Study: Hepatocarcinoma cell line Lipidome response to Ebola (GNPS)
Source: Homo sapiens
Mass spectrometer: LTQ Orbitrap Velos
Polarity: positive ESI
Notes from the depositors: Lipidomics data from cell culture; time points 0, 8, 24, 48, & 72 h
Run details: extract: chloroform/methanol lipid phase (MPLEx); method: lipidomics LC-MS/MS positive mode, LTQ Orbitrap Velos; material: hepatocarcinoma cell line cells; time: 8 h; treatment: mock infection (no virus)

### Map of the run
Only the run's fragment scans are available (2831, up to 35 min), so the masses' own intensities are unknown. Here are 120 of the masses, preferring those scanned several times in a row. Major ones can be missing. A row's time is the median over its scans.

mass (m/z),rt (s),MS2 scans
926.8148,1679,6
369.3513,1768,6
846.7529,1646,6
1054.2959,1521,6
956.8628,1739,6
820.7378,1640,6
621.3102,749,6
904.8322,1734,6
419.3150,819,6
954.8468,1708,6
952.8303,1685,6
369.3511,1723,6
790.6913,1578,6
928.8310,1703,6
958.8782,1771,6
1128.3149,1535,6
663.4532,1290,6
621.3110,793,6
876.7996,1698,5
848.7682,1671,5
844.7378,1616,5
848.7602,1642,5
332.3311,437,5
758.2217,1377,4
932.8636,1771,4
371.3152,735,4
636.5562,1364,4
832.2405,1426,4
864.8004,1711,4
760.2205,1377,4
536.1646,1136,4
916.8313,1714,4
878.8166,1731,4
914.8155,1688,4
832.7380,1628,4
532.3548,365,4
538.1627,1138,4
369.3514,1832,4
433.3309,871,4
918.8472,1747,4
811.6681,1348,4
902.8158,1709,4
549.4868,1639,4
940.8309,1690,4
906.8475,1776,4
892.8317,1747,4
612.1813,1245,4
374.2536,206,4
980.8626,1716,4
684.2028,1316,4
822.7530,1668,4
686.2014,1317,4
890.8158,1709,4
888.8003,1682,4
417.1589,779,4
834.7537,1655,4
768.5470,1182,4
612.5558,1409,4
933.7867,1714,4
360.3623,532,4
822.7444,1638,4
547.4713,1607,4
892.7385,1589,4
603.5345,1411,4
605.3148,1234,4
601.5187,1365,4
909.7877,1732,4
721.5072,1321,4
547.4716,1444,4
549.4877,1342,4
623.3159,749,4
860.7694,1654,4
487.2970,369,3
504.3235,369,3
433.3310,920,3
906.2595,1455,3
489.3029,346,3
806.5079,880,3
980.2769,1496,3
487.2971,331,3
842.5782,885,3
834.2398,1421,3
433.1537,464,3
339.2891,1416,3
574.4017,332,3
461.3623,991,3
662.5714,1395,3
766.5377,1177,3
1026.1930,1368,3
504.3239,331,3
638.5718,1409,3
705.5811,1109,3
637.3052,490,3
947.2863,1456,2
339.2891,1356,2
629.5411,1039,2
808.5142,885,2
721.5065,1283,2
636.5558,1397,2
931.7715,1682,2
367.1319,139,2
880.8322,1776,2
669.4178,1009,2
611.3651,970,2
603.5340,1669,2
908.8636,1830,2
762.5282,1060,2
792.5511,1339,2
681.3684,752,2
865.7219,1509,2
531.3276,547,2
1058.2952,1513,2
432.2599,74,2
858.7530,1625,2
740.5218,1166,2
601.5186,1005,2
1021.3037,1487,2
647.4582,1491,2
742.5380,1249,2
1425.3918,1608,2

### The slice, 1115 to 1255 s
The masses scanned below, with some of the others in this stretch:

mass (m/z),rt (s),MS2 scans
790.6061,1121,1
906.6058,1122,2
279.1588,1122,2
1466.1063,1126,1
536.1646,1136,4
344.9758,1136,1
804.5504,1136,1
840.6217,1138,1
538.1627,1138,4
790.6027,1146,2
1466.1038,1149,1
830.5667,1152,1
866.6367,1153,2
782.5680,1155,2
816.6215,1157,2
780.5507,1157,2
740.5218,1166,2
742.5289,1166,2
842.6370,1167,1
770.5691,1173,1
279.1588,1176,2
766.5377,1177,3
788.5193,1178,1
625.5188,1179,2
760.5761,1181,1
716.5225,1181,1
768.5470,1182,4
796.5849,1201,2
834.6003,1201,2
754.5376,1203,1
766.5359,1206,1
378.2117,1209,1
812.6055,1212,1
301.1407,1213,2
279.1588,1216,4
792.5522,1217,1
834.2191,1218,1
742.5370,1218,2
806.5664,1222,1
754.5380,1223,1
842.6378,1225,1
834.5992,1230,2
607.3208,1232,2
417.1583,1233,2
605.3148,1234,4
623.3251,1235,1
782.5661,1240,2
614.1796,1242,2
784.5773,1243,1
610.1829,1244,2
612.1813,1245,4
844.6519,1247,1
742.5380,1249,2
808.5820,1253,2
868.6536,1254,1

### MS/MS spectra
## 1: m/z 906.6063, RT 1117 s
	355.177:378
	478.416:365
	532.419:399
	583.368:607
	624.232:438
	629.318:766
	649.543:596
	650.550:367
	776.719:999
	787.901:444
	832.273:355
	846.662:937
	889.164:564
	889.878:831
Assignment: Best ion formula, uncertain: C47H89NO13P+. A better scan would help confirm this.

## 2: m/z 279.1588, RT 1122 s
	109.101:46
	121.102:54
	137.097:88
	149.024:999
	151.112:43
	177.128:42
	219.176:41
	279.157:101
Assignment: Tentatively Dibutyl phthalate, CCCCOC(=O)c1ccccc1C(=O)OCCCC or a related isomer (C16H22O4, [M+H]+). Estimated probability 0.50. Class: Benzene and substituted derivatives.
Peak assignments:
109.101 C8H13+
121.102 C9H13+
137.097 C9H13O+
149.024 C8H5O3+
151.112 C10H15O+
177.128 C12H17O+
279.157 C16H23O4+ precursor

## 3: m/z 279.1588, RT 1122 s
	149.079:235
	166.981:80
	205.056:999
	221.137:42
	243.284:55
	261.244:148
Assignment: Ion formula C16H23O4+; adduct and structure open. A better scan would help confirm this. Some main peaks are unassigned, so the spectrum may be mixed.

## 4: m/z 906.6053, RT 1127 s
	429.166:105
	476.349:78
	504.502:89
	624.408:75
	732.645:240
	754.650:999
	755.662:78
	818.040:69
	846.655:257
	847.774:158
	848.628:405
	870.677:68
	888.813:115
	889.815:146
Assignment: Best ion formula, uncertain: C47H89NO13P+. Estimated probability 0.56.
Peak assignments:
476.349 C25H51NO5P+

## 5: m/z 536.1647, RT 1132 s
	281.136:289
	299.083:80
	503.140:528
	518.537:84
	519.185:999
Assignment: Likely siloxane background ion. A better scan would help confirm this. Estimated probability 0.93.

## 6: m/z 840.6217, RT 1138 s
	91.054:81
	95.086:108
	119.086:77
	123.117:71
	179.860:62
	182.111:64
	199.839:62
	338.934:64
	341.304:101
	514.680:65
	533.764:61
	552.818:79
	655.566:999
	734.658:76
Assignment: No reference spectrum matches. Formula: undetermined. Small ions: 123.117 C9H15+, 119.086 C9H11+, 95.086 C7H11+, 91.054 C7H7+.

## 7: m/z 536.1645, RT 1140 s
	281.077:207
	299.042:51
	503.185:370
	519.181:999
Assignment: Likely siloxane background ion. A better scan would help confirm this. Estimated probability 0.93.

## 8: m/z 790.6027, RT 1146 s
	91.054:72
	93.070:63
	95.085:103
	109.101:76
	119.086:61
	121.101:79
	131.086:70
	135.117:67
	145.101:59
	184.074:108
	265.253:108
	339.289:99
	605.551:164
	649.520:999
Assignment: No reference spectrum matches. Formula: undetermined. Small ions: 145.101 C11H13+, 135.117 C10H15+, 131.086 C10H11+, 121.101 C9H13+, 119.086 C9H11+, 109.101 C8H13+, 95.085 C7H11+, 93.070 C7H9+, 91.054 C7H7+.

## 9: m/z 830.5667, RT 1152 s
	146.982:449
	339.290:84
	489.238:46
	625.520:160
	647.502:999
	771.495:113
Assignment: Ion C46H82NNaO8P+, likely [M+Na]+ of C46H82NO8P; structure open. Estimated probability 0.77.
Peak assignments:
146.982 C2H5NaO4P+
339.290 C21H39O3+
489.238 C25H39NaO6P+
771.495 C43H73NaO8P+ loss of C3H9N

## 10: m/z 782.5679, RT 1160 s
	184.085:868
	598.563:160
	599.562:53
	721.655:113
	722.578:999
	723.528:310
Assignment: Best ion formula, uncertain: C44H81NO8P+. A better scan would help confirm this.

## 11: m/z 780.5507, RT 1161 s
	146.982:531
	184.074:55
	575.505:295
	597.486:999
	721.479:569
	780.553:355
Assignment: Ion C42H80NNaO8P+, likely [M+Na]+ of C42H80NO8P; structure open. Estimated probability 0.83. Class: Glycerophospholipids.
Peak assignments:
146.982 C2H5NaO4P+
575.505 C37H67O4+
721.479 C39H71NaO8P+ loss of C3H9N
780.553 C42H80NNaO8P+ precursor

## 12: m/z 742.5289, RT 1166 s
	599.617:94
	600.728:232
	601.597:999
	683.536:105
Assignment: Ion formula C41H75NO8P+; adduct and structure open. What was isolated is the M+2 isotope of that ion.

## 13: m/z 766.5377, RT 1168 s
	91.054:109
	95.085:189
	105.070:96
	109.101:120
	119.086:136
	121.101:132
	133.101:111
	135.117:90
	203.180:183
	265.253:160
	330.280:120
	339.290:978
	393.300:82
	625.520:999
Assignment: phosphatidylethanolamine; PE 38:5; C43H76NO8P; [M+H]+. Sum composition; the individual chains are not resolved.
Peak assignments:
91.054 C7H7+
95.085 C7H11+
105.070 C8H9+
109.101 C8H13+
119.086 C9H11+
121.101 C9H13+
133.101 C10H13+
135.117 C10H15+
203.180 C15H23+
265.253 C18H33O+
330.280 C22H36NO+
339.290 C21H39O3+
393.300 C24H41O4+
625.520 C41H69O4+

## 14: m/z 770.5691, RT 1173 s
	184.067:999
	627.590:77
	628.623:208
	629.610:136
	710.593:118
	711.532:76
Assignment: Best ion formula, uncertain: C43H81NO8P+. Some main peaks are unassigned, so the spectrum may be mixed.

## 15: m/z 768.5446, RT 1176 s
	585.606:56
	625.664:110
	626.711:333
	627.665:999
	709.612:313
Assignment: Ion formula C43H77NO8P+; adduct and structure open. What was isolated is the M+2 isotope of that ion.

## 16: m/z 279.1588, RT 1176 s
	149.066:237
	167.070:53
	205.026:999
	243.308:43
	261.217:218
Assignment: Ion formula C16H23O4+; adduct and structure open. A better scan would help confirm this. Some main peaks are unassigned, so the spectrum may be mixed.

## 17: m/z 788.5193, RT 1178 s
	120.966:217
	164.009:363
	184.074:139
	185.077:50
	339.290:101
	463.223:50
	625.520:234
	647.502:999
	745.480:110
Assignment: Appears at about the same time as scan 13, and together they fit one molecule, C43H76NO8P, as [M+H]+ there and [M+Na]+ here. That would make the ion C43H76NNaO8P+.
Peak assignments:
164.009 C2H8NNaO4P+
339.290 C21H39O3+
625.520 C41H69O4+
745.480 C41H71NaO8P+ loss of C2H5N

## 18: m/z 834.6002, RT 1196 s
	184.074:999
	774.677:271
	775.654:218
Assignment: Level 3: PC 40:6 | C48H84NO8P | [M+H]+.
Peak assignments:
184.074 C5H15NO4P+

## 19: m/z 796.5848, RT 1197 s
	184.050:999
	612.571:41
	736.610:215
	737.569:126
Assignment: Best ion formula, uncertain: C45H83NO8P+. A better scan would help confirm this. Estimated probability 0.75.
Peak assignments:
612.571 C41H74NO2+

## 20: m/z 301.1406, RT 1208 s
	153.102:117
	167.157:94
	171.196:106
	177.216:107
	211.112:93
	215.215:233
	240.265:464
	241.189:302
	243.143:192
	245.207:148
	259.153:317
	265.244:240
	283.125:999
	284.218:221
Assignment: Ion formula C16H22NaO4+; adduct and structure open. This ion alone may not settle the call. Some main peaks are unassigned, so the spectrum may be mixed.

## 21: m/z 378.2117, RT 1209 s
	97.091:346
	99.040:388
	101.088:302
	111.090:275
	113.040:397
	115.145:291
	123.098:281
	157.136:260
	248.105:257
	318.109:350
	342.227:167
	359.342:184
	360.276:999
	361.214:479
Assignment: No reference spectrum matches. Formula: undetermined.

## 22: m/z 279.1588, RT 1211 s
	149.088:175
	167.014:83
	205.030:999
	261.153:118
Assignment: Ion formula C16H23O4+; adduct and structure open. A better scan would help confirm this. Some main peaks are unassigned, so the spectrum may be mixed.

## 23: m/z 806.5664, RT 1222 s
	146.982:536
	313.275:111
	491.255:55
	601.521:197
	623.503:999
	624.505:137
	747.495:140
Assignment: Best ion formula, uncertain: C44H82NNaO8P+. Estimated probability 0.74. Class: Glycerophospholipids.
Peak assignments:
146.982 C2H5NaO4P+
313.275 C19H37O3+
491.255 C25H41NaO6P+
601.521 C39H69O4+
747.495 C41H73NaO8P+ loss of C3H9N

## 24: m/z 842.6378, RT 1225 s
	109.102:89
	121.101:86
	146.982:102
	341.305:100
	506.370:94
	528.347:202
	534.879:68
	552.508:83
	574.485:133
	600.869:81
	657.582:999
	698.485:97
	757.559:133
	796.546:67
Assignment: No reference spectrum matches. Formula: undetermined. Small ions: 121.101 C9H13+, 109.102 C8H13+.

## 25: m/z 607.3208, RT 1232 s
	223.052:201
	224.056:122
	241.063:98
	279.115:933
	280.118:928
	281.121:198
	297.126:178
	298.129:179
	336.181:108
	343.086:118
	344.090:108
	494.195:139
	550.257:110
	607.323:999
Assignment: Best ion formula, uncertain: C33H51O6P2+. What was isolated is the M+2 isotope of that ion.

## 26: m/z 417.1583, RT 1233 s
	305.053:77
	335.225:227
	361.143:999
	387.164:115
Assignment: Ion formula C19H31O6P2+; adduct and structure open. A better scan would help confirm this. Some main peaks are unassigned, so the spectrum may be mixed.

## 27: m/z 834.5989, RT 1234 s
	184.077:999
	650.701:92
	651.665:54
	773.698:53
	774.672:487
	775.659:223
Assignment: Best ion formula, uncertain: C48H85NO8P+.

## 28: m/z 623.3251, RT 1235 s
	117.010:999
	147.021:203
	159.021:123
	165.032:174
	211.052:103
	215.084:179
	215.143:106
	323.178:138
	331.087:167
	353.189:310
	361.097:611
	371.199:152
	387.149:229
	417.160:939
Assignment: Best ion formula, uncertain: C33H53O7P2+. This ion alone may not settle the call. Estimated probability 0.81.
Peak assignments:
147.021 C5H8O3P+
159.021 C6H8O3P+
165.032 C5H10O4P+
211.052 C10H12O3P+
215.084 C10H16O3P+
215.143 C15H19O+
323.178 C18H28O3P+
331.087 C14H21O5P2+
353.189 C19H30O4P+
361.097 C15H23O6P2+
387.149 C18H29O5P2+
417.160 C19H31O6P2+

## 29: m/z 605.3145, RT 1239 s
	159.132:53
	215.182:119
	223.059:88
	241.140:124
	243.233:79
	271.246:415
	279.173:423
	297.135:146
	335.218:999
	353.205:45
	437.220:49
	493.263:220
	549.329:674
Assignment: Ion formula C33H51O6P2+; adduct and structure open. A better scan would help confirm this.

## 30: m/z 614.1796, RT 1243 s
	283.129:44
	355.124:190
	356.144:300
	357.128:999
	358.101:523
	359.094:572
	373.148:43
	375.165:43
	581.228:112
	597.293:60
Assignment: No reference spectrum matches. Formula candidates: C29H32N3O10S+, score 0.13.

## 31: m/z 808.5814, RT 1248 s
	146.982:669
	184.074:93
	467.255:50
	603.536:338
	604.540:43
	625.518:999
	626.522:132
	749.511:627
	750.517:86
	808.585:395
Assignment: Ion C44H84NNaO8P+, likely [M+Na]+ of C44H84NO8P; structure open. Estimated probability 0.70. Class: Glycerophospholipids.
Peak assignments:
146.982 C2H5NaO4P+
467.255 C23H41NaO6P+
603.536 C39H71O4+
749.511 C41H75NaO8P+ loss of C3H9N
808.585 C44H84NNaO8P+ precursor

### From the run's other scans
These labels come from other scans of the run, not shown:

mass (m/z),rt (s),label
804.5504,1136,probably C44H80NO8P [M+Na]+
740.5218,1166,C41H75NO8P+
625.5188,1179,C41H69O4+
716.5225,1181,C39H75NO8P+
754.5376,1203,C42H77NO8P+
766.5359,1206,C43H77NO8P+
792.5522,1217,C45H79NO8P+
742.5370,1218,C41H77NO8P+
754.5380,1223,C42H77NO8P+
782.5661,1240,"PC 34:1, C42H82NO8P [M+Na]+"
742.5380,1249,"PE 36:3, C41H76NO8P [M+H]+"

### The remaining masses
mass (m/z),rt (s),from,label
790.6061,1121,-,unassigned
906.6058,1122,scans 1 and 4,tentatively C47H89NO13P+
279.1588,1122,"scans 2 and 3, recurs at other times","tentatively Dibutyl phthalate or an isomer, C16H22O4 [M+H]+, usually a lab contaminant (perhaps background, or a peak's tail)"
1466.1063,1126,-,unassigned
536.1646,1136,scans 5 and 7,probably a siloxane background ion
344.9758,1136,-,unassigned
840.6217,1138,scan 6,unassigned
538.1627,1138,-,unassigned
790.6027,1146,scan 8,unassigned
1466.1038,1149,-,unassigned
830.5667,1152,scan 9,probably C46H82NO8P [M+Na]+
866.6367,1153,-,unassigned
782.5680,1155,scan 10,tentatively C44H81NO8P+
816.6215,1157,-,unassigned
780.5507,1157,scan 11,probably C42H80NO8P [M+Na]+
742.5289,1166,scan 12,perhaps an isotope peak of C41H75NO8P+
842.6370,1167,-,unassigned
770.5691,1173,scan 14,tentatively C43H81NO8P+ (the spectrum may be mixed)
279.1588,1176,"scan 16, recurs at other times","probably C16H23O4+ (the spectrum may be mixed) (perhaps background, or a peak's tail)"
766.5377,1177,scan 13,"PE 38:5, C43H76NO8P [M+H]+"
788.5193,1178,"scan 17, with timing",probably [M+Na]+ of the molecule that gives 766.5377 (PE 38:5)
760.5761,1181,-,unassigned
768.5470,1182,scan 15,perhaps an isotope peak of C43H77NO8P+
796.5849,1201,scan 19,tentatively C45H83NO8P+
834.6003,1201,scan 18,"PC 40:6, C48H84NO8P [M+H]+"
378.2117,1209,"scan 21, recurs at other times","unassigned (perhaps background, or a peak's tail)"
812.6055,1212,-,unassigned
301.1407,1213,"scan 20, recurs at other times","probably C16H22NaO4+ (the spectrum may be mixed) (perhaps background, or a peak's tail)"
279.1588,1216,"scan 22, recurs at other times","probably C16H23O4+ (the spectrum may be mixed) (perhaps background, or a peak's tail)"
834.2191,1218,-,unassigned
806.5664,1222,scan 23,tentatively C44H82NNaO8P+
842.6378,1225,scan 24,unassigned
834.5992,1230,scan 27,tentatively C48H85NO8P+
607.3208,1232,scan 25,perhaps an isotope peak of C33H51O6P2+
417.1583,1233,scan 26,probably C19H31O6P2+ (the spectrum may be mixed)
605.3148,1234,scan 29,probably C33H51O6P2+
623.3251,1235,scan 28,tentatively C33H53O7P2+
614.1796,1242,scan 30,unassigned
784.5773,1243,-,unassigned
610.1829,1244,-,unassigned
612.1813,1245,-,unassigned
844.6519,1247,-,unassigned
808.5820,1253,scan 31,probably C44H84NO8P [M+Na]+
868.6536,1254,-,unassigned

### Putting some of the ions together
- At 1177 s, 2 masses probably come from one molecule, PE 38:5 (C43H76NO8P): 766.5377 [M+H]+ and 788.5193 [M+Na]+.